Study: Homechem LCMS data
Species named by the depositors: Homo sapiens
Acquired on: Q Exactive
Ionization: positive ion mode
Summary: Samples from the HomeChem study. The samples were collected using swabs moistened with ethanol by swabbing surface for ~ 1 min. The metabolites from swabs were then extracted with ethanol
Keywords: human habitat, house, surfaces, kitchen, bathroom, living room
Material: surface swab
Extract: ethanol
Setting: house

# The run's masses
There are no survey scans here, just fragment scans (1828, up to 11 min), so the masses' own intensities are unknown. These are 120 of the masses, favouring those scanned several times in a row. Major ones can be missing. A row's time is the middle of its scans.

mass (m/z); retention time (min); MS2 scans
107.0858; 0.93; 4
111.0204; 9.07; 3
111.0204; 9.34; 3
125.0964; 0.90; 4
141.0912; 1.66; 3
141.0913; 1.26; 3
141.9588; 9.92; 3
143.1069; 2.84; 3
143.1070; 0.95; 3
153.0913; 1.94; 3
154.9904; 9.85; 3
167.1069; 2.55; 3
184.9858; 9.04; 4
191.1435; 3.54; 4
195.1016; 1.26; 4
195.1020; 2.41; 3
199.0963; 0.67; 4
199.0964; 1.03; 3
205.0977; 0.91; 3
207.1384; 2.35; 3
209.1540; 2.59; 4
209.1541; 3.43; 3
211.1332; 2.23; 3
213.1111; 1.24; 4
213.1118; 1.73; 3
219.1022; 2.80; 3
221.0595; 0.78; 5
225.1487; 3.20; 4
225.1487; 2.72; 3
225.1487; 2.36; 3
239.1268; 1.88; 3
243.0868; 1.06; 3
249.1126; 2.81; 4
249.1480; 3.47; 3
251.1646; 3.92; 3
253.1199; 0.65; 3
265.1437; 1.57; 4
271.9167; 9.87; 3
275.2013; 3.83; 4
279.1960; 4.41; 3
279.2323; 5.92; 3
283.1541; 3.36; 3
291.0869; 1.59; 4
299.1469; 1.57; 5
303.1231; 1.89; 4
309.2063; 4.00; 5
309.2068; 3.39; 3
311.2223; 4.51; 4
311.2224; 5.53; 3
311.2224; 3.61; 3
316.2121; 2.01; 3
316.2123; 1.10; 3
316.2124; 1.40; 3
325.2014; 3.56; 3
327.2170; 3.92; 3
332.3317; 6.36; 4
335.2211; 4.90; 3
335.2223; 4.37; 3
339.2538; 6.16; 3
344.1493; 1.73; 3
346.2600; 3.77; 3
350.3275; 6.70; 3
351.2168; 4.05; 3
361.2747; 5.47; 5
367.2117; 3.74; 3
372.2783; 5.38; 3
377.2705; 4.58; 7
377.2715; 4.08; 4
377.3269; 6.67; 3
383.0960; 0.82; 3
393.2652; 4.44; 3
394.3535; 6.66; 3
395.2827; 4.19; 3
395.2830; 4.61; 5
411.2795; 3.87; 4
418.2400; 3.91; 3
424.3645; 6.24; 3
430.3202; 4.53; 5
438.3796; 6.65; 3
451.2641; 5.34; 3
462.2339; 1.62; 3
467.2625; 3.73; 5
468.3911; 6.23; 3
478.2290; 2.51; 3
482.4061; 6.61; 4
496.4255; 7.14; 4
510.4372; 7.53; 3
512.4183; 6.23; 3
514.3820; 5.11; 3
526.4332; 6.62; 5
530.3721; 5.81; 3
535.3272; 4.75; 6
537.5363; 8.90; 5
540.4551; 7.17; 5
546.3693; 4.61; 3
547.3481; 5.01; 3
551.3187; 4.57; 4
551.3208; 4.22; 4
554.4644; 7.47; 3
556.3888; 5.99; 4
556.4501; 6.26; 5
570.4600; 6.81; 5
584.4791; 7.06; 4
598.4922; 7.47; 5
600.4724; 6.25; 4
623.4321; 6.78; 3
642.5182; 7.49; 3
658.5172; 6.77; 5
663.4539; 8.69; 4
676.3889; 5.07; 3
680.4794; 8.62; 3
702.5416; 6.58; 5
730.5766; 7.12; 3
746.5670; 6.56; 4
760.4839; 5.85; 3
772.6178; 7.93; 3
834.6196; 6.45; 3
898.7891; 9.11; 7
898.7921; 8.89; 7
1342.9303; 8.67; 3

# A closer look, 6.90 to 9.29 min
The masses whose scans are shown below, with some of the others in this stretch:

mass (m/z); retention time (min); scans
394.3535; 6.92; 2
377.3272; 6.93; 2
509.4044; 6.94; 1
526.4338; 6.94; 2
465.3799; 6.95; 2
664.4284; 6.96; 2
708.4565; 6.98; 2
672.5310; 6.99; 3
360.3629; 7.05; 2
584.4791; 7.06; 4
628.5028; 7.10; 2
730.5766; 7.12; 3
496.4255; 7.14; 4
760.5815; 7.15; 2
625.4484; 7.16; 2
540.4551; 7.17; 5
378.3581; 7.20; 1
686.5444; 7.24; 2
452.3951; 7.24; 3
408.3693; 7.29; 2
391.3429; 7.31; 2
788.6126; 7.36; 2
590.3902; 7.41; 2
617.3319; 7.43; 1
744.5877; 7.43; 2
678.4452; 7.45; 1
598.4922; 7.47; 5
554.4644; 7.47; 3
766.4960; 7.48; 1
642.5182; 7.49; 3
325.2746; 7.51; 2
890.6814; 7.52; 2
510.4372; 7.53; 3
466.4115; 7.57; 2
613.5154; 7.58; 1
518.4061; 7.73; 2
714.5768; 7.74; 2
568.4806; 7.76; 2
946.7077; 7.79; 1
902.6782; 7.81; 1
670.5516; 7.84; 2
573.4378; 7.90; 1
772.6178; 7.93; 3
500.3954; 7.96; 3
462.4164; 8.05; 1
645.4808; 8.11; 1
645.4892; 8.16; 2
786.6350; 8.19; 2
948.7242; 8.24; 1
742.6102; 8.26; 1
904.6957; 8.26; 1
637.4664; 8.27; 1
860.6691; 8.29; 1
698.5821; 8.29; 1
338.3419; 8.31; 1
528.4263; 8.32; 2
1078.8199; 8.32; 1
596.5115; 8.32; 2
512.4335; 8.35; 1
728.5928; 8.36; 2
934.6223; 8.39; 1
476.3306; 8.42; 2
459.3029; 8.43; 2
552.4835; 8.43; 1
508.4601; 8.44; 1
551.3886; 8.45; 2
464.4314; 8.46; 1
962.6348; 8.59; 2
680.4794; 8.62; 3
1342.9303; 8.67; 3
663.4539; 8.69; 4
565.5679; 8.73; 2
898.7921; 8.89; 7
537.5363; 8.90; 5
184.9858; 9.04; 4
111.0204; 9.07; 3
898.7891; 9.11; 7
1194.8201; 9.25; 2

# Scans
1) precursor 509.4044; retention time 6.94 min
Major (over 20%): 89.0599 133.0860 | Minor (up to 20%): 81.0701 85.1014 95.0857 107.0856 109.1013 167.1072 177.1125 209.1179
Tentative composition C27H57O8+. Another ion of the same compound would help confirm this.

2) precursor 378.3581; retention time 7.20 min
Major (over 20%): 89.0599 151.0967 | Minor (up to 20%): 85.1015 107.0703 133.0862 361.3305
[M+NH4]+ of C21H44O4; a weak lead is 2-[2-(2-pentadecoxyethoxy)ethoxy]ethanol, CCCCCCCCCCCCCCCOCCOCCOCCO or something close to it. Likely class: Organooxygen compounds.

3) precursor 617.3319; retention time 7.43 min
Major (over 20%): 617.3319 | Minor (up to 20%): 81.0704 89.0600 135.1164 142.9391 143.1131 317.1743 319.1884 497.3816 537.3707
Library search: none. No confident formula. Small ions: 135.1164 C10H15+, 89.0600 C4H9O2+, 81.0704 C6H9+.

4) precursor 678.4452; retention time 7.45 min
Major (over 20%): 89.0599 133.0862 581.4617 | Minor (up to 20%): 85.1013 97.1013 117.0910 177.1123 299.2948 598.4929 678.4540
Peaks explained: 581.4617 C31H65O9+, 133.0862 C6H13O3+, 89.0599 C4H9O2+. C31H68NO12S+; most likely C31H64O12S as [M+NH4]+. No structure assigned.
Ranked candidates for C31H64O12S [M+NH4]+: CCCCCCCCCCCCCCCOCCOCCOCCOCCOCCOCCOCCOCCOS(=O)(=O)O (in silico) 17% | not listed 83%

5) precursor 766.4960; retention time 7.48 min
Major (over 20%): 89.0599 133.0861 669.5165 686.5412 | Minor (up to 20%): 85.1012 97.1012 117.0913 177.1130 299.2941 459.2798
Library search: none. No confident formula. Neutral losses: SO3 to 686.5412. Small ions: 133.0861 C6H13O3+, 117.0913 C6H13O2+, 97.1012 C7H13+, 89.0599 C4H9O2+, 85.1012 C6H13+.

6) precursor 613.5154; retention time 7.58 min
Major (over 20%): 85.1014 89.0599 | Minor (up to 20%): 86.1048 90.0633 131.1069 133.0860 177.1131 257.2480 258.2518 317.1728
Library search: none. No confident formula. Small ions: 133.0860 C6H13O3+, 131.1069 C7H15O2+, 89.0599 C4H9O2+, 85.1014 C6H13+.

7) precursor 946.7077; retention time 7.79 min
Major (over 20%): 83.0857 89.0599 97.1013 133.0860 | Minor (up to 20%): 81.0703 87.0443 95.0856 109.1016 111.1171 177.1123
[M+NH4]+ of C48H96O16; a weak lead is CCCCCCCCC=CCCCCCCCCOCCOCCOCCOCCOCCOCCOCCOCCOCCOCCOCCOCCOCCOCCOCCO or something close to it.
Ranked candidates for C48H96O16 [M+NH4]+: CCCCCCCCC=CCCCCCCCCOCCOCCOCCOCCOCCOCCOCCOCCOCCOCCOCCOCCOCCOCCOCCO 38% | not listed 62%

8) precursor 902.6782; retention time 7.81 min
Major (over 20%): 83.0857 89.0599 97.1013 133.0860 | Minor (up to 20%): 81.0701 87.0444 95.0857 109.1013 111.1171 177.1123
Peaks explained: 133.0860 C6H13O3+, 97.1013 C7H13+, 89.0599 C4H9O2+, 87.0444 C4H7O2+, 83.0857 C6H11+, 81.0701 C6H9+. C46H96NO15+; most likely C46H92O15 as [M+NH4]+. No structure assigned.
Ranked candidates for C46H92O15 [M+NH4]+: CCCCCCCCC=CCCCCCCCCOCCOCCOCCOCCOCCOCCOCCOCCOCCOCCOCCOCCOCCOCCO (in silico) 7% | CCCCCCCCCCCCCCCCCCCC(=O)OCCOCCOCCOCCOCCOCCOCCOCCOCCOCCOCCOCCOCCO 6% | not listed 87%

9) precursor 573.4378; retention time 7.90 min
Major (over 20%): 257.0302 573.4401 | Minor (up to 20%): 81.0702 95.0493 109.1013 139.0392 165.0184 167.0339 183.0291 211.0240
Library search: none. No confident formula. Small ions: 139.0392 C7H7O3+, 109.1013 C8H13+, 95.0493 C6H7O+, 81.0702 C6H9+.

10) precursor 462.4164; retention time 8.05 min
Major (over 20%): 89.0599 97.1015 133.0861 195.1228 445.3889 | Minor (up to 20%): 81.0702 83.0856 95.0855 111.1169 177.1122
[M+NH4]+ of C26H52O5; a weak lead is 2-[2-[2-(2-octadec-9-enoxyethoxy)ethoxy]ethoxy]ethanol, CCCCCCCCC=CCCCCCCCCOCCOCCOCCOCCO or something close to it. Likely class: Organooxygen compounds.

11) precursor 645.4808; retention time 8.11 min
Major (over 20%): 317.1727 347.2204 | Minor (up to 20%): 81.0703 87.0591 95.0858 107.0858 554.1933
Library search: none. No confident formula. Small ions: 107.0858 C8H11+, 95.0858 C7H11+, 81.0703 C6H9+.

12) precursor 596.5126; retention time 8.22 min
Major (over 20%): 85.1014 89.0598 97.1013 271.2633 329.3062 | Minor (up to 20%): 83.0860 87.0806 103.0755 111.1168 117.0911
Assigned product ions: 271.2633 C17H35O2+, 117.0911 C6H13O2+, 97.1013 C7H13+, 87.0806 C5H11O+, 85.1014 C6H13+, 83.0860 C6H11+. [M+NH4]+ of C32H66O8; a weak lead is CCCCCCCCCCCCCCCOCC(C)OCC(C)OCC(C)OCCOCCOCCOCCO or something close to it. Likely class: Organooxygen compounds.

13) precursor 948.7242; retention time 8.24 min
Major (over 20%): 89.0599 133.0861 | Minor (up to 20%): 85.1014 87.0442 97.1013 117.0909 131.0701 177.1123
C48H102NO16+; most likely C48H98O16 as [M+NH4]+. No structure assigned.
Ranked candidates for C48H98O16 [M+NH4]+: CCCCCCCCCCCCCCCCCCOCCOCCOCCOCCOCCOCCOCCOCCOCCOCCOCCOCCOCCOCCOCCO 48% | not listed 52%

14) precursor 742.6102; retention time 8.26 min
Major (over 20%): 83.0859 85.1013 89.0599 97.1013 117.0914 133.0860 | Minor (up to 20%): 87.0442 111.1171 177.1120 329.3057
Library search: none. No confident formula. Small ions: 133.0860 C6H13O3+, 117.0914 C6H13O2+, 89.0599 C4H9O2+, 85.1013 C6H13+, 83.0859 C6H11+.

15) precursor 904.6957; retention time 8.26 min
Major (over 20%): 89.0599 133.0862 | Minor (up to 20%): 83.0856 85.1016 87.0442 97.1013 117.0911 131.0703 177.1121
Fragments: 133.0862 C6H13O3+, 89.0599 C4H9O2+. C46H98NO15+; most likely C46H94O15 as [M+NH4]+. No structure assigned. Likely class: Organooxygen compounds.
Ranked candidates for C46H94O15 [M+NH4]+: CCCCCCCCCCCCCCCCCCOCCOCCOCCOCCOCCOCCOCCOCCOCCOCCOCCOCCOCCOCCO 48% | not listed 52%

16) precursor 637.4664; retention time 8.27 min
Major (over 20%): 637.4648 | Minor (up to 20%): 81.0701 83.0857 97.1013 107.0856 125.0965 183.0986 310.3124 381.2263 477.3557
Tentative composition C35H66NaO8+.

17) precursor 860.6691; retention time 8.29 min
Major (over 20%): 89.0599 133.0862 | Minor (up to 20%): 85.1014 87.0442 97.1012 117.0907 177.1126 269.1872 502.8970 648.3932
Peaks explained: 133.0862 C6H13O3+, 89.0599 C4H9O2+, 85.1014 C6H13+. [M+NH4]+ of C44H90O14; a weak lead is CCCCCCCCCCCCCCCCCCOCCOCCOCCOCCOCCOCCOCCOCCOCCOCCOCCOCCOCCO or something close to it. Likely class: Organooxygen compounds.

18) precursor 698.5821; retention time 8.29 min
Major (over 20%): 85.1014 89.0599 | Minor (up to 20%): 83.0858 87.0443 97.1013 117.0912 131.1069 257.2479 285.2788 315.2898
Assigned product ions: 131.1069 C7H15O2+, 85.1014 C6H13+. C37H80NO10+; most likely C37H76O10 as [M+NH4]+. No structure assigned. Likely class: Organooxygen compounds.
Ranked candidates for C37H76O10 [M+NH4]+: CCCCCCCCCCCCCCOCC(C)OCC(C)OCC(C)OCC(C)OCC(C)OCCOCCOCCOCCO 10% | not listed 90%

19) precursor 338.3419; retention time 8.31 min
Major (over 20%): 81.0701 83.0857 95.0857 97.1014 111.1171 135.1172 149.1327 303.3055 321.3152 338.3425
C22H44NO+; most likely C22H43NO as [M+H]+. No structure assigned. Likely class: Fatty Acyls.

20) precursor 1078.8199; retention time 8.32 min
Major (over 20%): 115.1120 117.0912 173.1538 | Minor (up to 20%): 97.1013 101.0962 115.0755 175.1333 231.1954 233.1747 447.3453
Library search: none. No confident formula. Small ions: 173.1538 C10H21O2+, 117.0912 C6H13O2+, 115.1120 C7H15O+, 101.0962 C6H13O+, 97.1013 C7H13+.

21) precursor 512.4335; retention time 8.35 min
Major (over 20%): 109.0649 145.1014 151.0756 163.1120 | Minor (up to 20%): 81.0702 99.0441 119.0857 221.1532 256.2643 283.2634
Tentative composition C30H58NO5+. Another ion of the same compound would help confirm this.

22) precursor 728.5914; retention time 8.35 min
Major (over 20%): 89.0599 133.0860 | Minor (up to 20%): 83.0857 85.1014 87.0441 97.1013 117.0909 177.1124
Assigned product ions: 97.1013 C7H13+, 87.0441 C4H7O2+, 85.1014 C6H13+, 83.0857 C6H11+. [M+NH4]+ of C38H78O11; a weak lead is CCCCCCCCCCCCCCCCCCOCCOCCOCCOCCOCCOCCOCCOCCOCCOCCO or something close to it. Likely class: Organooxygen compounds.

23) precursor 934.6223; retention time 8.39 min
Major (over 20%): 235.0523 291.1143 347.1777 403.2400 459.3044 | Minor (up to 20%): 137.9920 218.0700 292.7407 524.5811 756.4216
C56H90NO6P2+; most likely C28H43O3P as [2M+NH4]+. No structure assigned. Likely class: Benzene and substituted derivatives. Another ion of the same compound would help confirm this.

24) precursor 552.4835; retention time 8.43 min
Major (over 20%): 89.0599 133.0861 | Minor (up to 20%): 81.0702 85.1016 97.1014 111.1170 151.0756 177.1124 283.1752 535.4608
Assigned ions: 283.1752 C12H27O7+, 85.1016 C6H13+. [M+NH4]+ of C30H62O7; a weak lead is CCCCCCCCCCCCCCCCCCOCCOCCOCCOCCOCCOCCO or something close to it. Likely class: Organooxygen compounds.

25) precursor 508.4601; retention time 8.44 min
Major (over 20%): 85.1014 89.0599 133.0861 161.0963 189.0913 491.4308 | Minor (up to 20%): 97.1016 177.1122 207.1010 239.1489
C28H62NO6+; most likely C28H58O6 as [M+NH4]+. No structure assigned.
Ranked candidates for C28H58O6 [M+NH4]+: 2-[2-[2-[2-(2-octadecoxyethoxy)ethoxy]ethoxy]ethoxy]ethanol, CCCCCCCCCCCCCCCCCCOCCOCCOCCOCCOCCO 44% | CC(C)CCCCCCCCCCCCCCCOCCOCCOCCOCCOCCO 4% | not listed 52%

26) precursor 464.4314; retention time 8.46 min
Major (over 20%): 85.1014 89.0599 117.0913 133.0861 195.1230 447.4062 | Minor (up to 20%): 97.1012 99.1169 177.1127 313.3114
Fragments: 447.4062 C26H55O5+, 195.1230 C8H19O5+, 117.0913 C6H13O2+, 99.1169 C7H15+, 97.1012 C7H13+, 85.1014 C6H13+. [M+NH4]+ of C26H54O5; a weak lead is 2-[2-[2-(2-octadecoxyethoxy)ethoxy]ethoxy]ethanol, CCCCCCCCCCCCCCCCCCOCCOCCOCCOCCO or something close to it. Likely class: Organooxygen compounds.

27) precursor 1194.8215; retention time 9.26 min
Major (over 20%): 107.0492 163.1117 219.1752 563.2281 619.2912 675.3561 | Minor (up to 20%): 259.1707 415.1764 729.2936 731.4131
Peaks explained: 731.4131 C44H59O9+, 219.1752 C15H23O+, 163.1117 C11H15O+, 107.0492 C7H7O+. Tentative composition C73H112NO12+.

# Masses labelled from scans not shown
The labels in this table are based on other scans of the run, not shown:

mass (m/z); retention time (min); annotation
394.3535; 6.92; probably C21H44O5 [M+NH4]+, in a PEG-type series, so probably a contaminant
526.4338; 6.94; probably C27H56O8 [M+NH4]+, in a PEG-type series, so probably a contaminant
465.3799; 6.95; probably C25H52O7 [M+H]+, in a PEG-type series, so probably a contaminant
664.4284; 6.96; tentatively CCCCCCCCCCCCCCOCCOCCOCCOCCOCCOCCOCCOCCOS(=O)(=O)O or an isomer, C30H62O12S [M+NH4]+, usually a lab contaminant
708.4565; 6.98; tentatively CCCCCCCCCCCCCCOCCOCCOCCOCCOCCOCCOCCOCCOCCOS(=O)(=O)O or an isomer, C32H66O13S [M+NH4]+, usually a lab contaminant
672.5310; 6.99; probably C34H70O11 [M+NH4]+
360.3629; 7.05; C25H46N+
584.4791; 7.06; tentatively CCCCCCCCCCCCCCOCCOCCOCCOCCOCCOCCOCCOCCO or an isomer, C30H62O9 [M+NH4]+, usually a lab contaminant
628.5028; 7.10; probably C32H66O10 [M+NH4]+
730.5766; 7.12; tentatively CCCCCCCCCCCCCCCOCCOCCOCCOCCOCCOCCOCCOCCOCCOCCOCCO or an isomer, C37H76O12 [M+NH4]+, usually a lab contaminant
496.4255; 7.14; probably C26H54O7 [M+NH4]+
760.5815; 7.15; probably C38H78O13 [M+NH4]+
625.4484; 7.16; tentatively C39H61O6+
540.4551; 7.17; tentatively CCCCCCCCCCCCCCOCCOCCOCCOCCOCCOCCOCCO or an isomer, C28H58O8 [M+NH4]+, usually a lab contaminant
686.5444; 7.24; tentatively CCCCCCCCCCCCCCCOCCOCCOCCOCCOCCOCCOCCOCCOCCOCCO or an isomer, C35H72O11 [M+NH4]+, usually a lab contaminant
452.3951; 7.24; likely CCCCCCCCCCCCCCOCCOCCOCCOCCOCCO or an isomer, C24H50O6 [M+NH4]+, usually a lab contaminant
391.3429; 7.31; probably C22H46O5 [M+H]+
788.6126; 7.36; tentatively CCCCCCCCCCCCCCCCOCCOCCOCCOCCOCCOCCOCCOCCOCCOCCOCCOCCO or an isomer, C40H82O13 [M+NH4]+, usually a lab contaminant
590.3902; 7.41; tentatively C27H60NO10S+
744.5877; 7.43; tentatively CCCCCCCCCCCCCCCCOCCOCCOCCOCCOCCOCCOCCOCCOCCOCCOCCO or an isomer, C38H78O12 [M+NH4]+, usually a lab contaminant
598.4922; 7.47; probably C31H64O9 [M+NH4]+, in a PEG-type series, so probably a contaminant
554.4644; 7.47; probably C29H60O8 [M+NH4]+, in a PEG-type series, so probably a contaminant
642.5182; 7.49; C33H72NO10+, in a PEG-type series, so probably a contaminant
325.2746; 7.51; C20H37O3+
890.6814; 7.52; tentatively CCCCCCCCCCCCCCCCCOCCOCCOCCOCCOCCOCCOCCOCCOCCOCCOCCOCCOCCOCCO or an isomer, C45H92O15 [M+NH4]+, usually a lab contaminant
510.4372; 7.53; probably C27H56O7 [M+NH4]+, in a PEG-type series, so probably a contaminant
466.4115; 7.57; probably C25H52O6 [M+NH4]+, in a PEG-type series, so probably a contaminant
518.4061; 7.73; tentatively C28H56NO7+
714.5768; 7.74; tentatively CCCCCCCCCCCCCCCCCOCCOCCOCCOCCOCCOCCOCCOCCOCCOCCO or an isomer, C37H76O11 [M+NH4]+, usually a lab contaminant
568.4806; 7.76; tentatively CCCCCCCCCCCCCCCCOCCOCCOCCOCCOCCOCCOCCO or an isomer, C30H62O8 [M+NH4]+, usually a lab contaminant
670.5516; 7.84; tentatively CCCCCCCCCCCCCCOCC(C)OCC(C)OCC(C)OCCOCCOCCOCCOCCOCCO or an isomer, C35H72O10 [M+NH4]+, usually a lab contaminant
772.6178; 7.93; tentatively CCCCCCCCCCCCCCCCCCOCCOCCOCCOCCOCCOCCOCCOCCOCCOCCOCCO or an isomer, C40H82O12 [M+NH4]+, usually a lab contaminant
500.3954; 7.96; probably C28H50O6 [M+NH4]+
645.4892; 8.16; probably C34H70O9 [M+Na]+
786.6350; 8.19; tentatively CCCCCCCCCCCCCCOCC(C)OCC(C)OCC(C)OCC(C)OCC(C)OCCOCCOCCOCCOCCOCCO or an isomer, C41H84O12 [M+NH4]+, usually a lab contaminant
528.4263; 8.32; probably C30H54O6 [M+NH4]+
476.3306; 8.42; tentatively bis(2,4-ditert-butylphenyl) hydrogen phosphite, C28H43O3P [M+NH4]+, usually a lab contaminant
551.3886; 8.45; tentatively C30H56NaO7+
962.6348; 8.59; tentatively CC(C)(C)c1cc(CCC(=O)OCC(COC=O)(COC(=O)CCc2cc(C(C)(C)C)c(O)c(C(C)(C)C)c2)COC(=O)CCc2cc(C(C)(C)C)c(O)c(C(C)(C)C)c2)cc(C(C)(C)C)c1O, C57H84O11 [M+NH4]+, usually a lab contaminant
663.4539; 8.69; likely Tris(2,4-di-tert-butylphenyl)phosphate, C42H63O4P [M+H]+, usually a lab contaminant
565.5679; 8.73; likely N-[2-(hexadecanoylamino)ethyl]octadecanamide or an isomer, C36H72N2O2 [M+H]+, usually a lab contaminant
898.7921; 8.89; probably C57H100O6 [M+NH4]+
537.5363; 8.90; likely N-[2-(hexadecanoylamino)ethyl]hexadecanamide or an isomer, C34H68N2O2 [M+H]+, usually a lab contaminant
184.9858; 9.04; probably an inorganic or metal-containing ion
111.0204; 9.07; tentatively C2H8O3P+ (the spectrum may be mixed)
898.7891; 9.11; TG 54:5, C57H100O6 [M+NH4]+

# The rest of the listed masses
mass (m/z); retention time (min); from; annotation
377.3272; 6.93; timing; probably [M+H]+ of the molecule that gives 394.3535 (C21H44O5), in a PEG-type series, so probably a contaminant
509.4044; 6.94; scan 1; tentatively C27H57O8+, in a PEG-type series, so probably a contaminant
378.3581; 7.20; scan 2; tentatively 2-[2-(2-pentadecoxyethoxy)ethoxy]ethanol or an isomer, C21H44O4 [M+NH4]+, usually a lab contaminant
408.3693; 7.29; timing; probably [M+NH4]+ of the molecule that gives 391.3429 (C22H46O5)
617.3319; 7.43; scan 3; unknown
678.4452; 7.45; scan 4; probably C31H64O12S [M+NH4]+
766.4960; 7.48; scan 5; unknown
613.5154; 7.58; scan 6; unknown
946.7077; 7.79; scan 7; tentatively CCCCCCCCC=CCCCCCCCCOCCOCCOCCOCCOCCOCCOCCOCCOCCOCCOCCOCCOCCOCCOCCO or an isomer, C48H96O16 [M+NH4]+, usually a lab contaminant
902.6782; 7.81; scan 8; probably C46H92O15 [M+NH4]+, in a PEG-type series, so probably a contaminant
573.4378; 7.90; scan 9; unknown
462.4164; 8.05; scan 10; tentatively 2-[2-[2-(2-octadec-9-enoxyethoxy)ethoxy]ethoxy]ethanol or an isomer, C26H52O5 [M+NH4]+, usually a lab contaminant
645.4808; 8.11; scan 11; unknown
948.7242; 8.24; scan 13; probably C48H98O16 [M+NH4]+
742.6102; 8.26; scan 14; unknown
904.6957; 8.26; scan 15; probably C46H94O15 [M+NH4]+
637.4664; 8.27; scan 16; tentatively C35H66NaO8+
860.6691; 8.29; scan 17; tentatively CCCCCCCCCCCCCCCCCCOCCOCCOCCOCCOCCOCCOCCOCCOCCOCCOCCOCCOCCO or an isomer, C44H90O14 [M+NH4]+, usually a lab contaminant
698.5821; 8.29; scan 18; probably C37H76O10 [M+NH4]+
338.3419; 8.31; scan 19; probably C22H43NO [M+H]+
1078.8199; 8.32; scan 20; unknown
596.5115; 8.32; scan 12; tentatively CCCCCCCCCCCCCCCOCC(C)OCC(C)OCC(C)OCCOCCOCCOCCO or an isomer, C32H66O8 [M+NH4]+, usually a lab contaminant
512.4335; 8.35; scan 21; tentatively C30H58NO5+
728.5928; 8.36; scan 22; tentatively CCCCCCCCCCCCCCCCCCOCCOCCOCCOCCOCCOCCOCCOCCOCCOCCO or an isomer, C38H78O11 [M+NH4]+, usually a lab contaminant
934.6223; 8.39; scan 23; probably C28H43O3P [2M+NH4]+
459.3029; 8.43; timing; probably [M+H]+ of the molecule that gives 476.3306 (C28H43O3P), usually a lab contaminant
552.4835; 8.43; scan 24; tentatively CCCCCCCCCCCCCCCCCCOCCOCCOCCOCCOCCOCCO or an isomer, C30H62O7 [M+NH4]+, usually a lab contaminant
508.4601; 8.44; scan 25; probably C28H58O6 [M+NH4]+
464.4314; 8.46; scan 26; tentatively 2-[2-[2-(2-octadecoxyethoxy)ethoxy]ethoxy]ethanol or an isomer, C26H54O5 [M+NH4]+, usually a lab contaminant
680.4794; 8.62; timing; probably [M+NH4]+ of the molecule that gives 663.4539 (likely Tris(2,4-di-tert-butylphenyl)phosphate), usually a lab contaminant
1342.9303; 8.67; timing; probably [2M+NH4]+ of the molecule that gives 663.4539 (likely Tris(2,4-di-tert-butylphenyl)phosphate), usually a lab contaminant
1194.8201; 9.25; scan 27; tentatively C73H112NO12+

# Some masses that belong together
- At 6.92 min, 2 masses probably come from one molecule, C21H44O5, in a PEG-type series, so probably a contaminant: 394.3535 [M+NH4]+ and 377.3272 [M+H]+.
- At 7.31 min, 2 masses probably come from one molecule, C22H46O5: 391.3429 [M+H]+ and 408.3693 [M+NH4]+.
- At 8.42 min, 2 masses probably come from one molecule, tentatively bis(2,4-ditert-butylphenyl) hydrogen phosphite (C28H43O3P), usually a lab contaminant: 476.3306 [M+NH4]+ and 459.3029 [M+H]+.
- At 8.69 min, 3 masses probably come from one molecule, likely Tris(2,4-di-tert-butylphenyl)phosphate (C42H63O4P), usually a lab contaminant: 663.4539 [M+H]+, 680.4794 [M+NH4]+ and 1342.9303 [2M+NH4]+.